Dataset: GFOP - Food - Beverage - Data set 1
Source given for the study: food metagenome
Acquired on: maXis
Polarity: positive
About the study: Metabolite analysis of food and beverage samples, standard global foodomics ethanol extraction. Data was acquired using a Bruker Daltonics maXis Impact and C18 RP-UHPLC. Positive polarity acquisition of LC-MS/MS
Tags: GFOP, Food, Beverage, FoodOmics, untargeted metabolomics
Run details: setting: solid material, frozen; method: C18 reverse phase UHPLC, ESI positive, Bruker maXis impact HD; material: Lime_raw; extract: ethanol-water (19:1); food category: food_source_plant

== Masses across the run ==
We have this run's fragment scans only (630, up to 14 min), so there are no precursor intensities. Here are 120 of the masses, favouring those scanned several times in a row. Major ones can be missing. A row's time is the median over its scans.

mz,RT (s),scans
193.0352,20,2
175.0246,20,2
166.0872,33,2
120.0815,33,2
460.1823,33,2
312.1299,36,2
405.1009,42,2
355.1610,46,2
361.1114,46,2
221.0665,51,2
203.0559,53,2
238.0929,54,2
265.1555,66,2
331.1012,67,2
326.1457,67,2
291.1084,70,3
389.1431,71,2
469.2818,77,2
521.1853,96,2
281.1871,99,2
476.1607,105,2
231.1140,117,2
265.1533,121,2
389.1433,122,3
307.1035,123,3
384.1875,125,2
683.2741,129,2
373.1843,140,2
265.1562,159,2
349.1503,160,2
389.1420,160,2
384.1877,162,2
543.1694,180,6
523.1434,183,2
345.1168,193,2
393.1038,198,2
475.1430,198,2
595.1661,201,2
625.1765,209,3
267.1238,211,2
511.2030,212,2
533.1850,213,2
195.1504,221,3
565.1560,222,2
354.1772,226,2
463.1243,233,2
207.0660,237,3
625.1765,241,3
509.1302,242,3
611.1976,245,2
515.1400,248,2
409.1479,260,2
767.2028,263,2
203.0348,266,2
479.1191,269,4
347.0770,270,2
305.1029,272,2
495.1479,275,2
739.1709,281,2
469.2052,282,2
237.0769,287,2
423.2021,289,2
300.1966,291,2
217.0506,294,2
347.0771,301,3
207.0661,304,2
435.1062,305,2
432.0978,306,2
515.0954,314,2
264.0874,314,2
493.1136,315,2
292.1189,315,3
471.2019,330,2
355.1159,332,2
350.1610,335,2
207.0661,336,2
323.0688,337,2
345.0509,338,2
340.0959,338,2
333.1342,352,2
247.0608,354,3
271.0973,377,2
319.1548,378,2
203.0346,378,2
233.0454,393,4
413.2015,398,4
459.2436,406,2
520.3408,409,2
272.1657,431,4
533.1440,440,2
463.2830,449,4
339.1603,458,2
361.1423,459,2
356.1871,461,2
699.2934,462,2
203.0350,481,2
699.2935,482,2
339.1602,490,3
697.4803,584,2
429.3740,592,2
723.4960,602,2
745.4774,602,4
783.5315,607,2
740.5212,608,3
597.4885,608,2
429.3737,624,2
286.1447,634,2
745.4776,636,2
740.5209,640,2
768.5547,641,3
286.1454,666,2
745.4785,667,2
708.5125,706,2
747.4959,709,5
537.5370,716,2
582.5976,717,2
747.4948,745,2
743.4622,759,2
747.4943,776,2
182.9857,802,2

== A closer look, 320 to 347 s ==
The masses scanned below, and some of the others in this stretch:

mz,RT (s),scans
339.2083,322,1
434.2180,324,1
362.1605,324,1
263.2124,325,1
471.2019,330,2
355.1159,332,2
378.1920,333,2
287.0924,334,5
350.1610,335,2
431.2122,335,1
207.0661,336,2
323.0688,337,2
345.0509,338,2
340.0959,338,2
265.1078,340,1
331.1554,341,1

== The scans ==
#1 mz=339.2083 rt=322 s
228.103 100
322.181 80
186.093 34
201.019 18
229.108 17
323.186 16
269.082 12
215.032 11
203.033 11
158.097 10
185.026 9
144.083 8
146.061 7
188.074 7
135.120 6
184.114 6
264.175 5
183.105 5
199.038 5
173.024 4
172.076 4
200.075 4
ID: C21H27N2O2+; most likely C21H26N2O2 as [M+H]+. No structure assigned. Estimated probability 0.82.
Peak formulas, by exact mass:
- 146.061 C9H8NO+ loss of C12H19NO
- 158.097 C11H12N+ loss of C10H15NO2
- 172.076 C11H10NO+ loss of C10H17NO
- 184.114 C13H14N+ loss of C8H13NO2
- 186.093 C12H12NO+ loss of C9H15NO
- 228.103 C14H14NO2+ loss of C7H13N
- 264.175 C19H22N+ loss of C2H5NO2
- 322.181 C21H24NO2+ loss of NH3

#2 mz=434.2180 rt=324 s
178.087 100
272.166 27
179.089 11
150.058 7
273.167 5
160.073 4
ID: Ion formula probably C23H32NO7+. Estimated probability 0.59.
Peak formulas, by exact mass:
- 178.087 C10H12NO2+
- 272.166 C17H22NO2+ loss of C6H10O5

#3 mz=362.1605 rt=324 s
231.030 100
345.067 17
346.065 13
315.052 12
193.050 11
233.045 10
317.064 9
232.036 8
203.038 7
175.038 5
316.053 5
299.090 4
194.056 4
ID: Ion formula probably C19H24NO6+. Estimated probability 0.76.
Peak formulas, by exact mass:
- 193.050 C10H9O4+ loss of C9H15NO2
- 231.030 C12H7O5+ loss of C7H17NO
- 233.045 C12H9O5+ loss of C7H15NO

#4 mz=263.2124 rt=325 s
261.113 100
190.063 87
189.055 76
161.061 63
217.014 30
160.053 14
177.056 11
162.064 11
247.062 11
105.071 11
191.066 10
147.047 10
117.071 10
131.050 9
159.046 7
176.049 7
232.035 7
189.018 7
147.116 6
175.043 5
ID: Fragments with one fitting formula: 117.071 C9H9+, 105.071 C8H9+. No confident formula. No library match.

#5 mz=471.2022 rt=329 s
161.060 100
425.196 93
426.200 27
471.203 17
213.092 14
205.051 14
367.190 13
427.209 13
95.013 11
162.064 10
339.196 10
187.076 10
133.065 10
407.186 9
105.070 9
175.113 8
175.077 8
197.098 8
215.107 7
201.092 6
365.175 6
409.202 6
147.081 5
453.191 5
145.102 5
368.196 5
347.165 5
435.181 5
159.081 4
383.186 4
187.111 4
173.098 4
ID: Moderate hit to Limonin, CC1(C)OC2CC(=O)OCC23C1CC(=O)C1(C)C3CCC2(C)C(c3ccoc3)OC(=O)C3OC321; C26H30O8 as [M+H]+. The formula is firmer than the structure.
Peak formulas, by exact mass:
- 95.013 C5H3O2+
- 105.070 C8H9+
- 133.065 C9H9O+
- 147.081 C10H11O+
- 159.081 C11H11O+
- 161.060 C10H9O2+
- 175.077 C11H11O2+
- 187.076 C12H11O2+
- 197.098 C14H13O+
- 201.092 C13H13O2+
- 205.051 C11H9O4+
- 213.092 C14H13O2+
- 215.107 C14H15O2+
- 339.196 C22H27O3+ loss of C4H4O5
- 365.175 C23H25O4+ loss of C3H6O4
- 383.186 C23H27O5+ loss of C3H4O3
- 407.186 C25H27O5+ loss of CH2O2 + H2O
- 409.202 C25H29O5+ loss of CH2O3
- 425.196 C25H29O6+ loss of CH2O2
- 435.181 C26H27O6+ loss of 2 H2O
- 453.191 C26H29O7+ loss of H2O
- 471.203 precursor

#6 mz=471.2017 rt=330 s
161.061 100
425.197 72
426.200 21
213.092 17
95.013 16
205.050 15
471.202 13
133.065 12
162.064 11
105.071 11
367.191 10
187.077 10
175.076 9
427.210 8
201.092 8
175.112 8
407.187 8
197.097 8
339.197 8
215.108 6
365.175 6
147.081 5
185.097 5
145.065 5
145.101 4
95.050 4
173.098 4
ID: Tentative: Limonin (C26H30O8, [M+H]+), CC1(C)OC2CC(=O)OCC23C1CC(=O)C1(C)C3CCC2(C)C(c3ccoc3)OC(=O)C3OC321, or a close isomer.
Peak formulas, by exact mass:
- 95.013 C5H3O2+
- 95.050 C6H7O+
- 105.071 C8H9+
- 133.065 C9H9O+
- 145.065 C10H9O+
- 147.081 C10H11O+
- 161.061 C10H9O2+
- 175.076 C11H11O2+
- 187.077 C12H11O2+
- 197.097 C14H13O+
- 201.092 C13H13O2+
- 205.050 C11H9O4+
- 213.092 C14H13O2+
- 215.108 C14H15O2+
- 339.197 C22H27O3+ loss of C4H4O5
- 365.175 C23H25O4+ loss of C3H6O4
- 367.191 C23H27O4+ loss of C3H4O4
- 407.187 C25H27O5+ loss of CH2O2 + H2O
- 425.197 C25H29O6+ loss of CH2O2
- 471.202 precursor

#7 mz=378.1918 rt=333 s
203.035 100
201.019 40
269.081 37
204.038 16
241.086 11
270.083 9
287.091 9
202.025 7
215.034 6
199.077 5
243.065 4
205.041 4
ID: C20H28NO6+; most likely C20H24O6 as [M+NH4]+. No structure assigned. Estimated probability 0.97. Class: Coumarins and derivatives.
Peak formulas, by exact mass:
- 199.077 C13H11O2+ loss of C7H17NO4
- 203.035 C11H7O4+ loss of C9H21NO2
Candidates for C20H24O6 [M+NH4]+, with the chance of each:
- CCCCOC(C)(C)C(O)COc1c2occc2cc2ccc(=O)oc12 (in silico) (14%)
- CCCCOC(C)(C)C(O)COc1c2ccoc2cc2oc(=O)ccc12 (8%)
- other (78%)

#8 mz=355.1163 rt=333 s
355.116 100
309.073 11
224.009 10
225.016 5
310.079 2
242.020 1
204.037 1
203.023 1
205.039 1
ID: Tentatively CCOC(C)(C)C(O)COc1c2occc2cc2ccc(=O)oc12 (C18H20O6, [M+Na]+). Estimated probability 0.63.
Peak formulas, by exact mass:
- 225.016 C11H6NaO4+ loss of C7H14O2
- 242.020 C11H7NaO5+•
- 309.073 C16H14NaO5+ loss of C2H6O
- 355.116 precursor
Candidates for C18H20O6 [M+Na]+, with the chance of each:
- CCOC(C)(C)C(O)COc1c2occc2cc2ccc(=O)oc12 (63%)
- other (37%)

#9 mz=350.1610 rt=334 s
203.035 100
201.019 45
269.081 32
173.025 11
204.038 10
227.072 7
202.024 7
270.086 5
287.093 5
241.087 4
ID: Comes out with scan 8, and the two masses fit one molecule, C18H20O6, as [M+Na]+ there and [M+NH4]+ here. Tentatively CCOC(C)(C)C(O)COc1c2occc2cc2ccc(=O)oc12 (C18H20O6, [M+NH4]+). Estimated probability 0.57.
Peak formulas, by exact mass:
- 203.035 C11H7O4+ loss of C7H17NO2
- 241.087 C15H13O3+
- 269.081 C16H13O4+
- 287.093 C16H15O5+
Candidates for C18H20O6 [M+NH4]+, with the chance of each:
- CCOC(C)(C)C(O)COc1c2occc2cc2ccc(=O)oc12 (57%)
- other (43%)

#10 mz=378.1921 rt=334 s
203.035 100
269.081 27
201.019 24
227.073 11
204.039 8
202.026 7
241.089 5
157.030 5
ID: C20H28NO6+; most likely C20H24O6 as [M+NH4]+. No structure assigned. Estimated probability 0.98. Class: Coumarins and derivatives.
Peak formulas, by exact mass:
- 203.035 C11H7O4+ loss of C9H21NO2
Candidates for C20H24O6 [M+NH4]+, with the chance of each:
- CCCCOC(C)(C)C(O)COc1c2occc2cc2ccc(=O)oc12 (in silico) (14%)
- CCCCOC(C)(C)C(O)COc1c2ccoc2cc2oc(=O)ccc12 (8%)
- other (78%)

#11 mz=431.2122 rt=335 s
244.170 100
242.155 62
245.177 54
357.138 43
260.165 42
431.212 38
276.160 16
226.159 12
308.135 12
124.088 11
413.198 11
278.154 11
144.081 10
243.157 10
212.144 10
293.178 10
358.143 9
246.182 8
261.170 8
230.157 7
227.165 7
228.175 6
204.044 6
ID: C22H31N4O3S+; most likely C22H30N4O3S as [M+H]+. No structure assigned. Estimated probability 0.83.
Peak formulas, by exact mass:
- 124.088 C6H10N3+
- 144.081 C10H10N+
- 212.144 C15H18N+
- 226.159 C16H20N+
- 227.165 C13H23O3+
- 228.175 C16H22N+
- 242.155 C16H20NO+ loss of C6H11N3O2S
- 244.170 C16H22NO+ loss of C6H9N3O2S
- 245.177 C14H21N4+ loss of C8H10O3S
- 276.160 C16H22NO3+ loss of C6H9N3S
- 293.178 C18H21N4+ loss of C4H10O3S
- 308.135 C16H22NO3S+ loss of C6H9N3
- 357.138 C18H21N4O2S+ loss of C4H10O
- 431.212 precursor

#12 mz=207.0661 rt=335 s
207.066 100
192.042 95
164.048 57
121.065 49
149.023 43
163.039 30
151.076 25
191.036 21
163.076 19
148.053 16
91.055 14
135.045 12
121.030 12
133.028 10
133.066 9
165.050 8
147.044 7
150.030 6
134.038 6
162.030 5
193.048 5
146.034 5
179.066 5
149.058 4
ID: Putatively Citropten (C11H10O4, [M+H]+): COc1cc(OC)c2ccc(=O)oc2c1.
Peak formulas, by exact mass:
- 91.055 C7H7+ loss of C4H4O4
- 121.065 C8H9O+ loss of C3H2O3
- 133.028 C8H5O2+ loss of C3H6O2
- 133.066 C9H9O+ loss of C2H2O3
- 147.044 C9H7O2+ loss of C2H4O2
- 148.053 C9H8O2+•
- 149.023 C8H5O3+ loss of C3H6O
- 151.076 C9H11O2+ loss of C2O2
- 163.076 C10H11O2+ loss of CO2
- 164.048 C9H8O3+•
- 191.036 C10H7O4+ loss of CH4
- 192.042 C10H8O4+•
- 207.066 precursor

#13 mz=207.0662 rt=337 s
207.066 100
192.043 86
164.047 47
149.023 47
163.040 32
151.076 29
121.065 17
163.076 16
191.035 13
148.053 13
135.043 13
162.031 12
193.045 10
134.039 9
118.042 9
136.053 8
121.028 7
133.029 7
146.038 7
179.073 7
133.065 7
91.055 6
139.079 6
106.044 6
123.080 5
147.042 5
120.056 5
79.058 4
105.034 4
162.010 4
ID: Level 2: Citropten | C11H10O4 | [M+H]+ | COc1cc(OC)c2ccc(=O)oc2c1.
Peak formulas, by exact mass:
- 91.055 C7H7+ loss of C4H4O4
- 105.034 C7H5O+ loss of C4H6O3
- 118.042 C8H6O+•
- 121.065 C8H9O+ loss of C3H2O3
- 133.029 C8H5O2+ loss of C3H6O2
- 133.065 C9H9O+ loss of C2H2O3
- 148.053 C9H8O2+•
- 151.076 C9H11O2+ loss of C2O2
- 162.031 C9H6O3+•
- 163.040 C9H7O3+ loss of C2H4O
- 163.076 C10H11O2+ loss of CO2
- 164.047 C9H8O3+•
- 191.035 C10H7O4+ loss of CH4
- 192.043 C10H8O4+•
- 207.066 precursor

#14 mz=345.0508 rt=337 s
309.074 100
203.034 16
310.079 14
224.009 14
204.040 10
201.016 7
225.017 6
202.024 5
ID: Tentatively CC(C)(Cl)C(O)COc1c2occc2cc2ccc(=O)oc12 (C16H15ClO5, [M+Na]+). This ion alone may not settle the call. Estimated probability 0.52.
Peak formulas, by exact mass:
- 201.016 C9H6NaO4+ loss of C7H9ClO
- 203.034 C11H7O4+ loss of C5H8ClNaO
- 225.017 C11H6NaO4+ loss of C5H9ClO
- 309.074 C16H14NaO5+ loss of HCl

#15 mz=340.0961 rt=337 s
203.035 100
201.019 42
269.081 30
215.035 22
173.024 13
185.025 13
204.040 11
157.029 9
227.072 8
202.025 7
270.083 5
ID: Elutes with scan 14, and together they fit one molecule, C16H15ClO5, as [M+Na]+ there and [M+NH4]+ here. The ion is then C16H19ClNO5+.
Peak formulas, by exact mass:
- 201.019 C8H8ClNO3+•
- 203.035 C11H7O4+ loss of C5H12ClNO
- 215.035 C9H10ClNO3+•
- 227.072 C14H11O3+
- 269.081 C13H16ClNO3+•

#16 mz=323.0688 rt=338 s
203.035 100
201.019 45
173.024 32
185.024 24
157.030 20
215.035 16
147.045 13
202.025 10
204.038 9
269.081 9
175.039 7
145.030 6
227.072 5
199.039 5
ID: Appears at about the same time as scan 14, and the two masses fit one molecule, C16H15ClO5, as [M+Na]+ there and [M+H]+ here. Tentatively CC(C)(Cl)C(O)COc1c2occc2cc2ccc(=O)oc12 (C16H15ClO5, [M+H]+). Estimated probability 0.58.
Peak formulas, by exact mass:
- 145.030 C9H5O2+ loss of C7H11ClO3
- 147.045 C9H7O2+ loss of C7H9ClO3
- 175.039 C10H7O3+ loss of C6H9ClO2
- 203.035 C11H7O4+ loss of C5H9ClO
- 215.035 C12H7O4+ loss of C4H9ClO
- 227.072 C14H11O3+ loss of C2H5ClO2
- 269.081 C16H13O4+
Candidates for C16H15ClO5 [M+H]+, with the chance of each:
- CC(C)(Cl)C(O)COc1c2occc2cc2ccc(=O)oc12 (58%)
- other (42%)

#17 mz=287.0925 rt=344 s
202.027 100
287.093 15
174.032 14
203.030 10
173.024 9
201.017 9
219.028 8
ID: C16H15O5+; most likely C16H14O5 as [M+H]+. No structure assigned. Estimated probability 0.97.
Peak formulas, by exact mass:
- 174.032 C10H6O3+•
- 202.027 C11H6O4+•
- 287.093 precursor
Candidates for C16H14O5 [M+H]+, with the chance of each:
- Isooxypeucedanin, CC(C)C(=O)COc1c2ccoc2cc2oc(=O)ccc12 (20%)
- other (80%)

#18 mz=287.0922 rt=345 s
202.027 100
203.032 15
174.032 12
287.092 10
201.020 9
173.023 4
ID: C16H15O5+; most likely C16H14O5 as [M+H]+. No structure assigned. Estimated probability 0.98.
Peak formulas, by exact mass:
- 174.032 C10H6O3+•
- 202.027 C11H6O4+•
- 287.092 precursor
Candidates for C16H14O5 [M+H]+, with the chance of each:
- Isooxypeucedanin, CC(C)C(=O)COc1c2ccoc2cc2oc(=O)ccc12 (20%)
- other (80%)

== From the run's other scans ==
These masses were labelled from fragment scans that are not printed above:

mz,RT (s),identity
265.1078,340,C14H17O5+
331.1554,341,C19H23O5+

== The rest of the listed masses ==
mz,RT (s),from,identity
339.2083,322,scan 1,probably C21H26N2O2 [M+H]+
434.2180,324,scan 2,tentatively C23H32NO7+
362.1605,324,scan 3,tentatively C19H24NO6+
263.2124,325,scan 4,unknown
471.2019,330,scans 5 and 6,"tentatively Limonin or an isomer, C26H30O8 [M+H]+"
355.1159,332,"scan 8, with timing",probably [M+Na]+ of the molecule that gives 350.1610 (tentatively CCOC(C)(C)C(O)COc1c2occc2cc2ccc(=O)oc12)
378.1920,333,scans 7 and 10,probably C20H24O6 [M+NH4]+
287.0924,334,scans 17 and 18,probably C16H14O5 [M+H]+
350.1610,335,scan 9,"tentatively CCOC(C)(C)C(O)COc1c2occc2cc2ccc(=O)oc12, C18H20O6 [M+NH4]+"
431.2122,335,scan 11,probably C22H30N4O3S [M+H]+
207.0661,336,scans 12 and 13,"putatively Citropten, C11H10O4 [M+H]+"
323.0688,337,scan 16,"tentatively CC(C)(Cl)C(O)COc1c2occc2cc2ccc(=O)oc12, C16H15ClO5 [M+H]+"
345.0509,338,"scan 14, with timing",probably [M+Na]+ of the molecule that gives 323.0688 (tentatively CC(C)(Cl)C(O)COc1c2occc2cc2ccc(=O)oc12)
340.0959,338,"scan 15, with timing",probably [M+NH4]+ of the molecule that gives 323.0688 (tentatively CC(C)(Cl)C(O)COc1c2occc2cc2ccc(=O)oc12)

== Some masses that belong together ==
- At 335 s, 2 masses probably come from one molecule, tentatively CCOC(C)(C)C(O)COc1c2occc2cc2ccc(=O)oc12 (C18H20O6): 350.1610 [M+NH4]+ and 355.1159 [M+Na]+.
- At 337 s, 3 masses probably come from one molecule, tentatively CC(C)(Cl)C(O)COc1c2occc2cc2ccc(=O)oc12 (C16H15ClO5): 323.0688 [M+H]+, 345.0509 [M+Na]+ and 340.0959 [M+NH4]+.